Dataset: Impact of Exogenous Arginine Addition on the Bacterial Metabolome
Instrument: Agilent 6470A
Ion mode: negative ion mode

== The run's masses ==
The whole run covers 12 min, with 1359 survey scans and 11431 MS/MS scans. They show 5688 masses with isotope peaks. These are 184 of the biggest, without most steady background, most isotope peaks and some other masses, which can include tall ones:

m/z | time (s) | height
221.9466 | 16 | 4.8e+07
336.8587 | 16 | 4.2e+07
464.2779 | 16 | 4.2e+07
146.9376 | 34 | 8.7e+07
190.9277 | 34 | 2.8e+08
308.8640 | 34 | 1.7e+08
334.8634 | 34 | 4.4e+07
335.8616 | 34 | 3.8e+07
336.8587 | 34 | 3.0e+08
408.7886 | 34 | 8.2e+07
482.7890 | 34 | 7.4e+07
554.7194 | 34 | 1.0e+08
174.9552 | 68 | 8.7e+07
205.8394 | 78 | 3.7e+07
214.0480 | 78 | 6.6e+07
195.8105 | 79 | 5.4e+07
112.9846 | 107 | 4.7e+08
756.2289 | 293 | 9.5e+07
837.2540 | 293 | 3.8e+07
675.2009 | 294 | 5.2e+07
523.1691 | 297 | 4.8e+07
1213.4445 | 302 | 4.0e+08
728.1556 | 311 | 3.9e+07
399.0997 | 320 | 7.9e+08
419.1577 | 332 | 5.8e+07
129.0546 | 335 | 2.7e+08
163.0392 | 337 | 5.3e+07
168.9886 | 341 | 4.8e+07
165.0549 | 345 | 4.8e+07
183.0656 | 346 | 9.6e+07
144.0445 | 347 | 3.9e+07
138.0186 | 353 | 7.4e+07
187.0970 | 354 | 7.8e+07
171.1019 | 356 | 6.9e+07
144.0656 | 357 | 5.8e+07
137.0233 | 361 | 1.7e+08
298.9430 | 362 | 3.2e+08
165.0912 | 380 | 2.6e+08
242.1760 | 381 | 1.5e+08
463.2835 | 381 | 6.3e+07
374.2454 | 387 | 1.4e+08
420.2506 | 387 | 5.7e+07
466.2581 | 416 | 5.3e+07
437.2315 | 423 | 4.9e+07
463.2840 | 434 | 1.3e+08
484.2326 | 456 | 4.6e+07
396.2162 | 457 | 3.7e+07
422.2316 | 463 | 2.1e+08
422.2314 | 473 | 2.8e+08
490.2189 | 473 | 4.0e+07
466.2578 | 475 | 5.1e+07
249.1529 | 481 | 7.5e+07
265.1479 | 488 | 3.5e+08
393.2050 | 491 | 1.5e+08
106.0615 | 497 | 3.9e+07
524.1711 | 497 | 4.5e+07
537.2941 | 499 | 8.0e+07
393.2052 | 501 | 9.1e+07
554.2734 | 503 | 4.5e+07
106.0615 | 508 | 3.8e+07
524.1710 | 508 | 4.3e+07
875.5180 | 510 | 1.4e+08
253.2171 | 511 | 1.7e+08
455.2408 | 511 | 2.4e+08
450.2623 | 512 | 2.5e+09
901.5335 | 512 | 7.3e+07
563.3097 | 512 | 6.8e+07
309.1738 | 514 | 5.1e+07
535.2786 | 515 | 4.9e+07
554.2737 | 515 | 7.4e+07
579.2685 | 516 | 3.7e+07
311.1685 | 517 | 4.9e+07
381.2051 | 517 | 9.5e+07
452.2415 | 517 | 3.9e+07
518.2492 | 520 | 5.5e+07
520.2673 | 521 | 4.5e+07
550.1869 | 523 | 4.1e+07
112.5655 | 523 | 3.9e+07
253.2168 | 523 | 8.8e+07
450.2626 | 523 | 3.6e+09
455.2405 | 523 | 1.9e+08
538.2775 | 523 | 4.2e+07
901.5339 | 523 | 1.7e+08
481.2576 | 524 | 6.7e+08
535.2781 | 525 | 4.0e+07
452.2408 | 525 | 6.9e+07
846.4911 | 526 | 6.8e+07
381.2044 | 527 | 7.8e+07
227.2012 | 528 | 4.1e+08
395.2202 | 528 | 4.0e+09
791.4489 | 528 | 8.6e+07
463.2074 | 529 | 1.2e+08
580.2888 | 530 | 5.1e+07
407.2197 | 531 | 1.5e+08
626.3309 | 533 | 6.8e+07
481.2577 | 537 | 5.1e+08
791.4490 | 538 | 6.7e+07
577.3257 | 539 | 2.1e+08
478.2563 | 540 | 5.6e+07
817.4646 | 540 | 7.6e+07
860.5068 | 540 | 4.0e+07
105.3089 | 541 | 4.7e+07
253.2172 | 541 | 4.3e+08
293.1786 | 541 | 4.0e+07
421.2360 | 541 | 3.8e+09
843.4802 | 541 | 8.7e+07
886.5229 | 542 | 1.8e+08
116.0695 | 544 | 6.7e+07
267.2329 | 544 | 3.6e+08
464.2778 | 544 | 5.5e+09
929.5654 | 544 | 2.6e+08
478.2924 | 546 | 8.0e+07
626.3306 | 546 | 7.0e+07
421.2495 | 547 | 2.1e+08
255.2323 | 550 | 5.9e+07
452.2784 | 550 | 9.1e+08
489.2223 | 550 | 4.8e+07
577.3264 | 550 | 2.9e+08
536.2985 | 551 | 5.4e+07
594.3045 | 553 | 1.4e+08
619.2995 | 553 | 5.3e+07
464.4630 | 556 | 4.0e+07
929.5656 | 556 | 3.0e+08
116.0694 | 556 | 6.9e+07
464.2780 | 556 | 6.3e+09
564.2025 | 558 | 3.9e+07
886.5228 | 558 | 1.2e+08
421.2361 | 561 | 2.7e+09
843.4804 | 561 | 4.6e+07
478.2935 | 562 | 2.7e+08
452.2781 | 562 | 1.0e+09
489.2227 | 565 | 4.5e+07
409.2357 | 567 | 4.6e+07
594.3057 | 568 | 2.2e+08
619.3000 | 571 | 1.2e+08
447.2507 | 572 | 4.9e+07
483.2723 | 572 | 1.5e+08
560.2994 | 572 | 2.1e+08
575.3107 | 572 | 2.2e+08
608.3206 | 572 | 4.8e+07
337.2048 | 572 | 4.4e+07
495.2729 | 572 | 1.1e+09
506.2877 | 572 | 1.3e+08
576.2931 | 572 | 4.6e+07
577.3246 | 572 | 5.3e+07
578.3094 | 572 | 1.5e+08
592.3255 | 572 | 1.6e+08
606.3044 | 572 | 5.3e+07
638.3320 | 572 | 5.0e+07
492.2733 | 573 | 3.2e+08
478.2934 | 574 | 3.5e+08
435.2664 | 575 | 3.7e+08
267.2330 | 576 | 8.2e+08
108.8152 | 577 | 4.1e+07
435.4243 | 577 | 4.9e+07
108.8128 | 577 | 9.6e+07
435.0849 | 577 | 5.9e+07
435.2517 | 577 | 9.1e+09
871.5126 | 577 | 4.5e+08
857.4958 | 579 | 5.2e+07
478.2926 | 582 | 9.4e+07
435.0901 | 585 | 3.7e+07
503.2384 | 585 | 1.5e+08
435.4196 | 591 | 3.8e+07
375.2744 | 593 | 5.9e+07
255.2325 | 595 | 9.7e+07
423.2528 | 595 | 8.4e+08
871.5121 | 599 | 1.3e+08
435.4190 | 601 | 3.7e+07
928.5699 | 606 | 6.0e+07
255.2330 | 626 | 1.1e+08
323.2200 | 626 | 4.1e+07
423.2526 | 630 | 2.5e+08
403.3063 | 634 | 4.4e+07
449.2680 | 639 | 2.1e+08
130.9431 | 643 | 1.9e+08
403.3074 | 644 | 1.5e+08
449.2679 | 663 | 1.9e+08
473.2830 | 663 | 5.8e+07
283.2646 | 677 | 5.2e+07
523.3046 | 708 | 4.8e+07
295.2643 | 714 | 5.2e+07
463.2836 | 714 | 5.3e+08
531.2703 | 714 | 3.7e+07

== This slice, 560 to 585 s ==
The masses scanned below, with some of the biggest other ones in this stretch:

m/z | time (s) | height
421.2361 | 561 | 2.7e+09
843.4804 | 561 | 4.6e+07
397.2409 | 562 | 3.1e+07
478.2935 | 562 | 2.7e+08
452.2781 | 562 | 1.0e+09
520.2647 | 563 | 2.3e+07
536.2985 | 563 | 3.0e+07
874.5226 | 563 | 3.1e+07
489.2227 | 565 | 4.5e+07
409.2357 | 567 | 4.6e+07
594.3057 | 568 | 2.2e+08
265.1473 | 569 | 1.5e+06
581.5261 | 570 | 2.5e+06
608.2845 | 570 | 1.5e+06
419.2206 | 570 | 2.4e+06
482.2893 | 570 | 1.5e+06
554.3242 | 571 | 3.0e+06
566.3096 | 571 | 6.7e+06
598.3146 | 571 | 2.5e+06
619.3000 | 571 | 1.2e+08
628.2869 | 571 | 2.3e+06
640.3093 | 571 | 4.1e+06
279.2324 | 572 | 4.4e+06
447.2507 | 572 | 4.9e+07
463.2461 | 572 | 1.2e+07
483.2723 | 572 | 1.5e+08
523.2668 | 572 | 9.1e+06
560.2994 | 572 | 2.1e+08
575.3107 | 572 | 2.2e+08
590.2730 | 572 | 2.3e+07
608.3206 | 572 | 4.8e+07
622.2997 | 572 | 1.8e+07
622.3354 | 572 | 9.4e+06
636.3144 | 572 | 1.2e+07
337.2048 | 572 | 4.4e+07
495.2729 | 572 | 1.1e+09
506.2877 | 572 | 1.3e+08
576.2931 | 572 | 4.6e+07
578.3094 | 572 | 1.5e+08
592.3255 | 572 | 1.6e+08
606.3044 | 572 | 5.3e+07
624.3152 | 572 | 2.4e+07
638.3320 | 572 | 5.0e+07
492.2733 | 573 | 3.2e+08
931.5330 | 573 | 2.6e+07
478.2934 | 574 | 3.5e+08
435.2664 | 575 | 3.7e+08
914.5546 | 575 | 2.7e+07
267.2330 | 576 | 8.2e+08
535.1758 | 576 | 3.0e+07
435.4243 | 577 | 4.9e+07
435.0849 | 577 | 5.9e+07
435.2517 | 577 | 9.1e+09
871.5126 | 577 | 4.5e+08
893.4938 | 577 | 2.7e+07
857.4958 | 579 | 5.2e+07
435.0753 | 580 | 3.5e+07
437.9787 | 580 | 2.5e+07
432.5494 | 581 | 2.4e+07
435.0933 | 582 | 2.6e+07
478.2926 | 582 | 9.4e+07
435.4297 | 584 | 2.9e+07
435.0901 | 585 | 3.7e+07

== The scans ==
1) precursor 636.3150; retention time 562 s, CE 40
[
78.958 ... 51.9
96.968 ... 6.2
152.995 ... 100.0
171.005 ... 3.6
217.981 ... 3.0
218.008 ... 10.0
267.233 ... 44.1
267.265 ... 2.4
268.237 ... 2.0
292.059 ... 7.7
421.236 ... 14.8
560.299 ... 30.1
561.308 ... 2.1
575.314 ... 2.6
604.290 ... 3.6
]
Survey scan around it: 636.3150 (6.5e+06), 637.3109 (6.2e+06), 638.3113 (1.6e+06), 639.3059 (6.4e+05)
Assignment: Tentatively the lipid PS 23:2;O2 (C29H52NO12P, [M-H]-).

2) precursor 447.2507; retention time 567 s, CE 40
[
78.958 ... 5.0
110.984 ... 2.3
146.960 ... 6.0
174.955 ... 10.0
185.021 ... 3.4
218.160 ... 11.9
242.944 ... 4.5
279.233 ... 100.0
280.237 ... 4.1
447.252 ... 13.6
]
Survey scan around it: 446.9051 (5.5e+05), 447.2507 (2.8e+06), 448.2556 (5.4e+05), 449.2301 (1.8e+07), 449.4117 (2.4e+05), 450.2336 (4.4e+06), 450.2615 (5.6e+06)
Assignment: Assigned ions: 279.233 C18H31O2-, 78.958 O3P-. [M-H]- of C22H41O7P; a weak lead is CCCCCC=CCC=CCCCCCCCC(=O)OCC(O)COP(=O)(O)OC or something close to it. Class: Glycerophospholipids.

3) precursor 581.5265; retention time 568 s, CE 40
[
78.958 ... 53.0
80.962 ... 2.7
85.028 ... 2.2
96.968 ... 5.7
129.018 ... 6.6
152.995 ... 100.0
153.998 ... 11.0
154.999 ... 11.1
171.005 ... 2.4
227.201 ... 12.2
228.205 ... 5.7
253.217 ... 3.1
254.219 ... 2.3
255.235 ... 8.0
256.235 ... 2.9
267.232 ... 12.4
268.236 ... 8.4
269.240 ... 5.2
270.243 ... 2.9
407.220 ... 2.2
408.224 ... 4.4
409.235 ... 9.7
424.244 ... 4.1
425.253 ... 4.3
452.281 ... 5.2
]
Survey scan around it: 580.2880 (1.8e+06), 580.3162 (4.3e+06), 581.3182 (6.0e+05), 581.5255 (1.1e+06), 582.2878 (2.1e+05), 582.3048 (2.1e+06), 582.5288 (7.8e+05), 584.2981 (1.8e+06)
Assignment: Best ion formula, uncertain: C35H69N2O4-. A better scan would help confirm this.

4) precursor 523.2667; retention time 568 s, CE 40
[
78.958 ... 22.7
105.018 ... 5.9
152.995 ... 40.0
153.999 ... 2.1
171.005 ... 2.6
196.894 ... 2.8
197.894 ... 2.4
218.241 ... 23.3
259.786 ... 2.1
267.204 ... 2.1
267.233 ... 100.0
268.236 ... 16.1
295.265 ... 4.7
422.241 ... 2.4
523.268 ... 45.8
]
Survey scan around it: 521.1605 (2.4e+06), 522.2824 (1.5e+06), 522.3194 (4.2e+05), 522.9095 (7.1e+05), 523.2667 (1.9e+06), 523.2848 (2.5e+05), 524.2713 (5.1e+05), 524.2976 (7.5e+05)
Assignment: Peaks explained: 267.233 C17H31O2-, 152.995 C3H6O5P-, 78.958 O3P-. Best ion formula, uncertain: C24H44O10P-.

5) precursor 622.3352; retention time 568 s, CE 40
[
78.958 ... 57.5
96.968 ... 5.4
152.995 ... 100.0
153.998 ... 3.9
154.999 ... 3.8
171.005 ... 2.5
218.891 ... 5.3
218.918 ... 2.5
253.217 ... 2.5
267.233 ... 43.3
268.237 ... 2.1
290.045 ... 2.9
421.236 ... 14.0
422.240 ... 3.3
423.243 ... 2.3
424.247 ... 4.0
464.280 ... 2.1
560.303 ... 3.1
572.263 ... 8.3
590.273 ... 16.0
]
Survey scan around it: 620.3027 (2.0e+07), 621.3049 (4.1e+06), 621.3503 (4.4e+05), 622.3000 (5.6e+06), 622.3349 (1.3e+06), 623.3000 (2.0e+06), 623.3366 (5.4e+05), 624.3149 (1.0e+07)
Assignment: Fragments: 267.233 C17H31O2-, 152.995 C3H6O5P-, 78.958 O3P-. Ion C29H53NO11P-, likely [M-H]- of C29H54NO11P; structure open.

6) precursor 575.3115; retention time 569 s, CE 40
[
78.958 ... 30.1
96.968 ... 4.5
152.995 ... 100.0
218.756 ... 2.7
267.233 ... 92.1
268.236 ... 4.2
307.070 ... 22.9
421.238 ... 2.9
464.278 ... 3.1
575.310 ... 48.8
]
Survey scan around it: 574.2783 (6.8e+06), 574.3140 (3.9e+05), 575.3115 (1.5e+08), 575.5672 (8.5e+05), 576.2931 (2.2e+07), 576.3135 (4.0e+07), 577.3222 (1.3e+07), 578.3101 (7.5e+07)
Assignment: Peaks explained: 152.995 C3H6O5P-, 96.968 H2O4P-, 78.958 O3P-. Best ion formula, uncertain: C27H48N2O9P-.

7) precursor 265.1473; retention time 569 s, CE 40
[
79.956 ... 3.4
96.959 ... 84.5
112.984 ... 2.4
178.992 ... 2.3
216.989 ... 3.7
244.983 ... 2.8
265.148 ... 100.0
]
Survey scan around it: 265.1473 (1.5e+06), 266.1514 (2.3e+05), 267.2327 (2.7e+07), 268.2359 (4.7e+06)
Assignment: [M-H]- of C12H26O4S; probably Dodecyl sulfate, CCCCCCCCCCCCOS(=O)(=O)O or a near isomer. Class: Organic sulfuric acids and derivatives.

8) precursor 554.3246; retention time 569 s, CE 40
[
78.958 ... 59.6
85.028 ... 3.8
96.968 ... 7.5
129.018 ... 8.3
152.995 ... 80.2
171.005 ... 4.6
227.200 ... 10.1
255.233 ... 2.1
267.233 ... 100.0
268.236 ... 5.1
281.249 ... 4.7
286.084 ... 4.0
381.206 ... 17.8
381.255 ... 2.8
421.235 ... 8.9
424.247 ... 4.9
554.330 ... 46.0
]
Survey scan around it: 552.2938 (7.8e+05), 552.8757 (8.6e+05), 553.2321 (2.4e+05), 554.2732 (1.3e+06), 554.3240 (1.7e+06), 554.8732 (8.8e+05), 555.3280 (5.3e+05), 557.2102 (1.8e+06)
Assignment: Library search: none. Candidate ion formulas, none certain: C29H49NO7P- 0.90. If right, neutral C29H50NO7P, [M-H]-. If C29H49NO7P-: peaks explained: 267.233 C17H31O2-, 227.200 C14H27O2-, 152.995 C3H6O5P-, 78.958 O3P-. The spectrum may be mixed.

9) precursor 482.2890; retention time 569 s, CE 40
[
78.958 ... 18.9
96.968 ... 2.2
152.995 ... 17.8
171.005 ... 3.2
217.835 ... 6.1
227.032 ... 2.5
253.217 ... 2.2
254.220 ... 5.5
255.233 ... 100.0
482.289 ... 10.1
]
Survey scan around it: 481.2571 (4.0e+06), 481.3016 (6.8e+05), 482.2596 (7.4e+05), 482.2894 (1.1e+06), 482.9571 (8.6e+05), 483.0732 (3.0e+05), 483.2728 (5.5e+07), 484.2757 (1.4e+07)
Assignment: Best ion formula, uncertain: C22H45NO8P-. Another ion of the same compound would help confirm this. The spectrum may be mixed.

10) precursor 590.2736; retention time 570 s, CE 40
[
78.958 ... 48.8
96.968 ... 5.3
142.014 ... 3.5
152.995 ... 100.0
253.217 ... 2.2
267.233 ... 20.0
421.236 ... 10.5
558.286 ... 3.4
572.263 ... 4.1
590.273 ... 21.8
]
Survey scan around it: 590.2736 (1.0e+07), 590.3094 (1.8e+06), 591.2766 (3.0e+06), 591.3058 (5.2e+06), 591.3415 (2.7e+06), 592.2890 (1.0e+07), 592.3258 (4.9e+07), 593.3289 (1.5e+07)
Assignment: Peaks explained: 572.263 C27H43NO10P-, 267.233 C17H31O2-, 152.995 C3H6O5P-, 96.968 H2O4P-, 78.958 O3P-. Best ion formula, uncertain: C27H45NO11P-.

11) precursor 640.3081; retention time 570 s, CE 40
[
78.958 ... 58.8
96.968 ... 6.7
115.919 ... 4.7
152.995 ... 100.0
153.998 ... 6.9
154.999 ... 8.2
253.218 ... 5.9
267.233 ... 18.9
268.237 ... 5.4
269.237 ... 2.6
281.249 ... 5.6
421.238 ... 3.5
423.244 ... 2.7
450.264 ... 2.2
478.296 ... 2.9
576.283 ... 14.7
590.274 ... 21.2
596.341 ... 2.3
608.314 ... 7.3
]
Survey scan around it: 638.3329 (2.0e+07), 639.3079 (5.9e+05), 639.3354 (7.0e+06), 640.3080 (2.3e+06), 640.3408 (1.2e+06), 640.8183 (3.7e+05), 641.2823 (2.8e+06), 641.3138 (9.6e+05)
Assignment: Best ion formula, uncertain: C28H51NO13P-. Another ion of the same compound would help confirm this.

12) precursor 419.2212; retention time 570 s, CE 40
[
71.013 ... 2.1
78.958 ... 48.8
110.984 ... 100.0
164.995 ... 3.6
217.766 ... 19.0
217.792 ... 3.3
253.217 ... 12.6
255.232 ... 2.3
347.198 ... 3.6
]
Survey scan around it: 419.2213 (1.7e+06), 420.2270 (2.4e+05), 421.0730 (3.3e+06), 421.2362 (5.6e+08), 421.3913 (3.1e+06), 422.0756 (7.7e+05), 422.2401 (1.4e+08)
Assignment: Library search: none. Candidate ion formulas, none certain: C20H36O7P- 0.66. If right, neutral C20H37O7P, [M-H]-.

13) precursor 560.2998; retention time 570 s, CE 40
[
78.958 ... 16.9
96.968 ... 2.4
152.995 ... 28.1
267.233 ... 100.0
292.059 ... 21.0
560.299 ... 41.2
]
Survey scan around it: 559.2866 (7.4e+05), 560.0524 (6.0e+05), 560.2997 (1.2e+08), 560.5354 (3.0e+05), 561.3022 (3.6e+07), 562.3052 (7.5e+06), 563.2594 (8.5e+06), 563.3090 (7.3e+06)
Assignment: Fragments: 152.995 C3H6O5P-, 78.958 O3P-. Composition C27H47NO9P-; not identified further.

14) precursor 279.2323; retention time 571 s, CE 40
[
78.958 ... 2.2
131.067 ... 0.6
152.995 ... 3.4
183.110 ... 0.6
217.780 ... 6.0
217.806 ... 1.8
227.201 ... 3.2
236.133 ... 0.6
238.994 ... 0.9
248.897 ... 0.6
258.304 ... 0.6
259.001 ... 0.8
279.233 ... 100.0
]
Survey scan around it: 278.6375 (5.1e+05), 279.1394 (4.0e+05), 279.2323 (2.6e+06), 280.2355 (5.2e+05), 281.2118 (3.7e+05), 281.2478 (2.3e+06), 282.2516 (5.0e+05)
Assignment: Elutes with scan 2, which has this ion among its fragments, so it may be a piece formed before the scan. From this scan alone: Best ion formula, uncertain: C18H31O2-. Possibly formed in the source.

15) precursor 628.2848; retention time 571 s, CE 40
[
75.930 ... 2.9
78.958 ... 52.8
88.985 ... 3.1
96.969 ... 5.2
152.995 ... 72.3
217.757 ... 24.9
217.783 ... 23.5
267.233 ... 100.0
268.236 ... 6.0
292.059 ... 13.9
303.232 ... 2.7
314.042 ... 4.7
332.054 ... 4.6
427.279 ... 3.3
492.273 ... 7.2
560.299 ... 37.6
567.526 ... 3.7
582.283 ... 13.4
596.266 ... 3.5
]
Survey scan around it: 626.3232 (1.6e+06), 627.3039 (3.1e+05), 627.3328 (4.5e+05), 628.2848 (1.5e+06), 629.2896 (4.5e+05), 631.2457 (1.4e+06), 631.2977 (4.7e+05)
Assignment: Elutes with scan 13, and together they fit one molecule, C27H48NO9P, as [M-H]- there and [M-H+HCOONa]- here. So this ion is probably C28H48NNaO11P-.

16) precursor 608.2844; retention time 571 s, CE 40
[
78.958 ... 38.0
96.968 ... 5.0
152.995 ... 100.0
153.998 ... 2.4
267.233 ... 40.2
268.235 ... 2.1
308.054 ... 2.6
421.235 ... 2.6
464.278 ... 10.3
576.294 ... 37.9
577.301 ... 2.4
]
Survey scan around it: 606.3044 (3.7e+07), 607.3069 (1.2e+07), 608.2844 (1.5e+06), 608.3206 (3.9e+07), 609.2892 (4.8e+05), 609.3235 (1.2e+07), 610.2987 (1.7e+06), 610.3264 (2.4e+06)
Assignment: Fragment formulas: 464.278 C22H43NO7P-, 267.233 C17H31O2-, 152.995 C3H6O5P-, 96.968 H2O4P-, 78.958 O3P-. Best ion formula, uncertain: C27H47NO12P-. The spectrum may be mixed.

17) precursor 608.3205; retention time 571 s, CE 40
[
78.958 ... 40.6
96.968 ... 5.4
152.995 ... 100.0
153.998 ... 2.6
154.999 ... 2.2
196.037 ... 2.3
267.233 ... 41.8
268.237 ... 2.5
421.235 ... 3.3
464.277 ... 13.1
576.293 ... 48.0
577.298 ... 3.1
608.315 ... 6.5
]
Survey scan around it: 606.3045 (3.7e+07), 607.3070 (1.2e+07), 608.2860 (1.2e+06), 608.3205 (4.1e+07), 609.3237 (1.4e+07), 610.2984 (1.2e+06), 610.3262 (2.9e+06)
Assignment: Assigned product ions: 576.293 C27H47NO10P-, 267.233 C17H31O2-, 152.995 C3H6O5P-, 78.958 O3P-. Best ion formula, uncertain: C28H51NO11P-.

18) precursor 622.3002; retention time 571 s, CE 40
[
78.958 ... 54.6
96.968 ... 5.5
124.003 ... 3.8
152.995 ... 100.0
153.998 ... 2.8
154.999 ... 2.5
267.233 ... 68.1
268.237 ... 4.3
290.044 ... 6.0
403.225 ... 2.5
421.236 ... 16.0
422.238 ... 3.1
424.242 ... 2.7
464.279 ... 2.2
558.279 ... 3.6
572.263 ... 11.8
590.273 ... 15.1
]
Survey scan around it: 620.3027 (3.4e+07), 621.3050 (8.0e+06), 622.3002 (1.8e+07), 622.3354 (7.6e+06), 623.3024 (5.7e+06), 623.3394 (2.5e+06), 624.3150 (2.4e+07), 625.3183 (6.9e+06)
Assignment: Best ion formula, uncertain: C28H49NO12P-.

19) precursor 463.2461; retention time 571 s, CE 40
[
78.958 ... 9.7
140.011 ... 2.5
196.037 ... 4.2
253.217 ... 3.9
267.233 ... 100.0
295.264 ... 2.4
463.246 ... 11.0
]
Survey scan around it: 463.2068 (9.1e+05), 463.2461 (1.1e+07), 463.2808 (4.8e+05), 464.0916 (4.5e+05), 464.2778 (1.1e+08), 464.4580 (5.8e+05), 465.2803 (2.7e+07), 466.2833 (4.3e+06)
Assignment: Best ion formula, uncertain: C22H40O8P-.

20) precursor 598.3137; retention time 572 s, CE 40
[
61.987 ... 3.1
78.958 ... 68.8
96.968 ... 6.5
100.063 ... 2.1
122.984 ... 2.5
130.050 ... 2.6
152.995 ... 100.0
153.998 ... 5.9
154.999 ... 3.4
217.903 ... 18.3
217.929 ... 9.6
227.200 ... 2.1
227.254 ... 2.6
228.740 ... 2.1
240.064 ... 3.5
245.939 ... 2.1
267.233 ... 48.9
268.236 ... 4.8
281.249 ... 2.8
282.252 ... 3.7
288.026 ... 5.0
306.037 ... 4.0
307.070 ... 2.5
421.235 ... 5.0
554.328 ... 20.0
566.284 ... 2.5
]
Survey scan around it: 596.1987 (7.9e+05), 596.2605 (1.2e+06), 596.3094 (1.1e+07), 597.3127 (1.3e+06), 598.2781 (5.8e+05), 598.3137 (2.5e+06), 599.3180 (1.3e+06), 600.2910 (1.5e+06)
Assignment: Assigned ions: 267.233 C17H31O2-, 152.995 C3H6O5P-, 78.958 O3P-. Tentatively the lipid LPS 24:5 (C30H50NO9P, [M-H]-).

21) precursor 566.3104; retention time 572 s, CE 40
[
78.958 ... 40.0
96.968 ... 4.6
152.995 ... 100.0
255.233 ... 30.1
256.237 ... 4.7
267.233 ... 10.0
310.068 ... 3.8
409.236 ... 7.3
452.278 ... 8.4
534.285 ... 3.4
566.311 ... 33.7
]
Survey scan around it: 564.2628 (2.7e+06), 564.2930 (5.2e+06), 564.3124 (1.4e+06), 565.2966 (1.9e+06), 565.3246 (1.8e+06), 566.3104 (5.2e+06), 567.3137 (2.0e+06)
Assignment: Assigned product ions: 255.233 C16H31O2-, 152.995 C3H6O5P-, 78.958 O3P-. Ion C26H49NO10P-, likely [M-H]- of C26H50NO10P; structure open. Class: Glycerophospholipids.

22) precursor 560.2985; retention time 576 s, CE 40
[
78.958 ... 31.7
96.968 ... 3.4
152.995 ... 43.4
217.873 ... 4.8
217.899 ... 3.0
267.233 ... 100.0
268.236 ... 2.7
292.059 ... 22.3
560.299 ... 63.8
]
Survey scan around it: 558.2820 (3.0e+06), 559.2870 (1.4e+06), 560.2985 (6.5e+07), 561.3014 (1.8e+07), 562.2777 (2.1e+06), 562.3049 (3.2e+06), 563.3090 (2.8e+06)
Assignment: Assigned product ions: 267.233 C17H31O2-, 152.995 C3H6O5P-, 78.958 O3P-. Composition C27H47NO9P-; not identified further.

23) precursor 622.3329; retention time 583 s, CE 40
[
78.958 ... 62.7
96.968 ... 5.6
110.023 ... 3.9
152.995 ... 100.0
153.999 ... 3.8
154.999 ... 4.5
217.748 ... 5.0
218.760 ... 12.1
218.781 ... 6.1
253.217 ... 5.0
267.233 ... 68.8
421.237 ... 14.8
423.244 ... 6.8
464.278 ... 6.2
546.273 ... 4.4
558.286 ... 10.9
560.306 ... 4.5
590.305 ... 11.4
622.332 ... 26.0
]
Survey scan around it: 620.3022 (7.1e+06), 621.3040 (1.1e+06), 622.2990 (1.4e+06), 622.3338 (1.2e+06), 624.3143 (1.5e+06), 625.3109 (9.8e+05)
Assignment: Ion C29H53NO11P-, likely [M-H]- of C29H54NO11P; structure open.

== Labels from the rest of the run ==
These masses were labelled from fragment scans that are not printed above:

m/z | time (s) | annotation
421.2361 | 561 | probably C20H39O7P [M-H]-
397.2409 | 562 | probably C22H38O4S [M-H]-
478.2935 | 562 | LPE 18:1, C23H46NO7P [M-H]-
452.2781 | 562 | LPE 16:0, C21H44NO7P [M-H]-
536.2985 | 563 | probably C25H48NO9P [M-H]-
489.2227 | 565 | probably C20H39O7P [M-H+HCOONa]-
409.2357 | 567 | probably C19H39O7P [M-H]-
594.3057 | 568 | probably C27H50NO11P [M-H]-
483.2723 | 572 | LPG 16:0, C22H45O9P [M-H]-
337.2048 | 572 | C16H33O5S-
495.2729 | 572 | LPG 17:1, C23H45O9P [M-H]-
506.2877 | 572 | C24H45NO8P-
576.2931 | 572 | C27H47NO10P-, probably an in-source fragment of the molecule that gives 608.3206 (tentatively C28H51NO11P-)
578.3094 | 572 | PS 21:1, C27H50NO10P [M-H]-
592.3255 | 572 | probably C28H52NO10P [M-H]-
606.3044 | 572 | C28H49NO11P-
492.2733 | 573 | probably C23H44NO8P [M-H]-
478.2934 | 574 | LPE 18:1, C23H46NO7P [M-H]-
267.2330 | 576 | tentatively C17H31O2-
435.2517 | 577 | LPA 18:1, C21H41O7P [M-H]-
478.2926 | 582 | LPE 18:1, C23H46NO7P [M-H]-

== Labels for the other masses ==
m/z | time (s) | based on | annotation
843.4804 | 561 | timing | probably [2M-H]- of the molecule that gives 421.2361 (C20H39O7P)
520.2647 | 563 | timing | probably [M-H+HCOONa]- of the molecule that gives 452.2781 (LPE 16:0)
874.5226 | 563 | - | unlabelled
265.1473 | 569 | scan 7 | likely Dodecyl sulfate or an isomer, C12H26O4S [M-H]-, usually a lab contaminant
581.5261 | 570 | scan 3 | tentatively C35H69N2O4-
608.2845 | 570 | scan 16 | tentatively C27H47NO12P- (the spectrum may be mixed)
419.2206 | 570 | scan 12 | unlabelled
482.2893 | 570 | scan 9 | tentatively C22H45NO8P- (the spectrum may be mixed)
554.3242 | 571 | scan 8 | unlabelled
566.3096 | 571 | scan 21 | probably C26H50NO10P [M-H]-
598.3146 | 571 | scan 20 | tentatively LPS 24:5, C30H50NO9P [M-H]-
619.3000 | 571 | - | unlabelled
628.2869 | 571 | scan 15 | tentatively C28H48NNaO11P-
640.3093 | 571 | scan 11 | tentatively C28H51NO13P-
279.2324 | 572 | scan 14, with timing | C18H31O2-, probably an in-source fragment of the molecule that gives 447.2507 (tentatively CCCCCC=CCC=CCCCCCCCC(=O)OCC(O)COP(=O)(O)OC or an isomer)
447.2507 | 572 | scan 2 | tentatively CCCCCC=CCC=CCCCCCCCC(=O)OCC(O)COP(=O)(O)OC or an isomer, C22H41O7P [M-H]-
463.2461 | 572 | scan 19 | tentatively C22H40O8P-
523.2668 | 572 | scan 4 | tentatively C24H44O10P-
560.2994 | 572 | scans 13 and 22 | probably C27H47NO9P-
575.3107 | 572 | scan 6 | tentatively C27H48N2O9P-
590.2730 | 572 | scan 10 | tentatively C27H45NO11P-
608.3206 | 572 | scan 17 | tentatively C28H51NO11P-
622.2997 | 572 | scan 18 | tentatively C28H49NO12P-
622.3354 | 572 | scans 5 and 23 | probably C29H54NO11P [M-H]-
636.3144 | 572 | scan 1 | tentatively PS 23:2;O2, C29H52NO12P [M-H]-
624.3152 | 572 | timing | probably [M+HCOO]- of the molecule that gives 578.3094 (PS 21:1)
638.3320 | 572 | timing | probably [M+HCOO]- of the molecule that gives 592.3255 (C28H52NO10P)
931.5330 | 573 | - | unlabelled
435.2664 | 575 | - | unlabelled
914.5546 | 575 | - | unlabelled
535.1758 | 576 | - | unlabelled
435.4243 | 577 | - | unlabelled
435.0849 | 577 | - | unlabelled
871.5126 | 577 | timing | probably [2M-H]- of the molecule that gives 435.2517 (LPA 18:1)
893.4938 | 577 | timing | probably [2M+Na-2H]- of the molecule that gives 435.2517 (LPA 18:1)
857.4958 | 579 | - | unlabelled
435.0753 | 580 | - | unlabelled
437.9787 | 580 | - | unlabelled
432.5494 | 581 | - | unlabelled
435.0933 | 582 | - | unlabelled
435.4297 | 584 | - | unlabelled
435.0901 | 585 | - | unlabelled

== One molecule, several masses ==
- At 561 s, 2 masses probably come from one molecule, C20H39O7P: 421.2361 [M-H]- and 843.4804 [2M-H]-.
- At 562 s, 2 masses probably come from one molecule, LPE 16:0 (C21H44NO7P): 452.2781 [M-H]- and 520.2647 [M-H+HCOONa]-.
- At 572 s, 2 masses probably come from one molecule, tentatively CCCCCC=CCC=CCCCCCCCC(=O)OCC(O)COP(=O)(O)OC or an isomer (C22H41O7P): 447.2507 [M-H]- and 279.2324 fragment.
- At 572 s, 2 masses probably come from one molecule, PS 21:1 (C27H50NO10P): 578.3094 [M-H]- and 624.3152 [M+HCOO]-.
- At 572 s, 2 masses probably come from one molecule, C28H52NO10P: 592.3255 [M-H]- and 638.3320 [M+HCOO]-.
- At 577 s, 3 masses probably come from one molecule, LPA 18:1 (C21H41O7P): 435.2517 [M-H]-, 871.5126 [2M-H]- and 893.4938 [2M+Na-2H]-.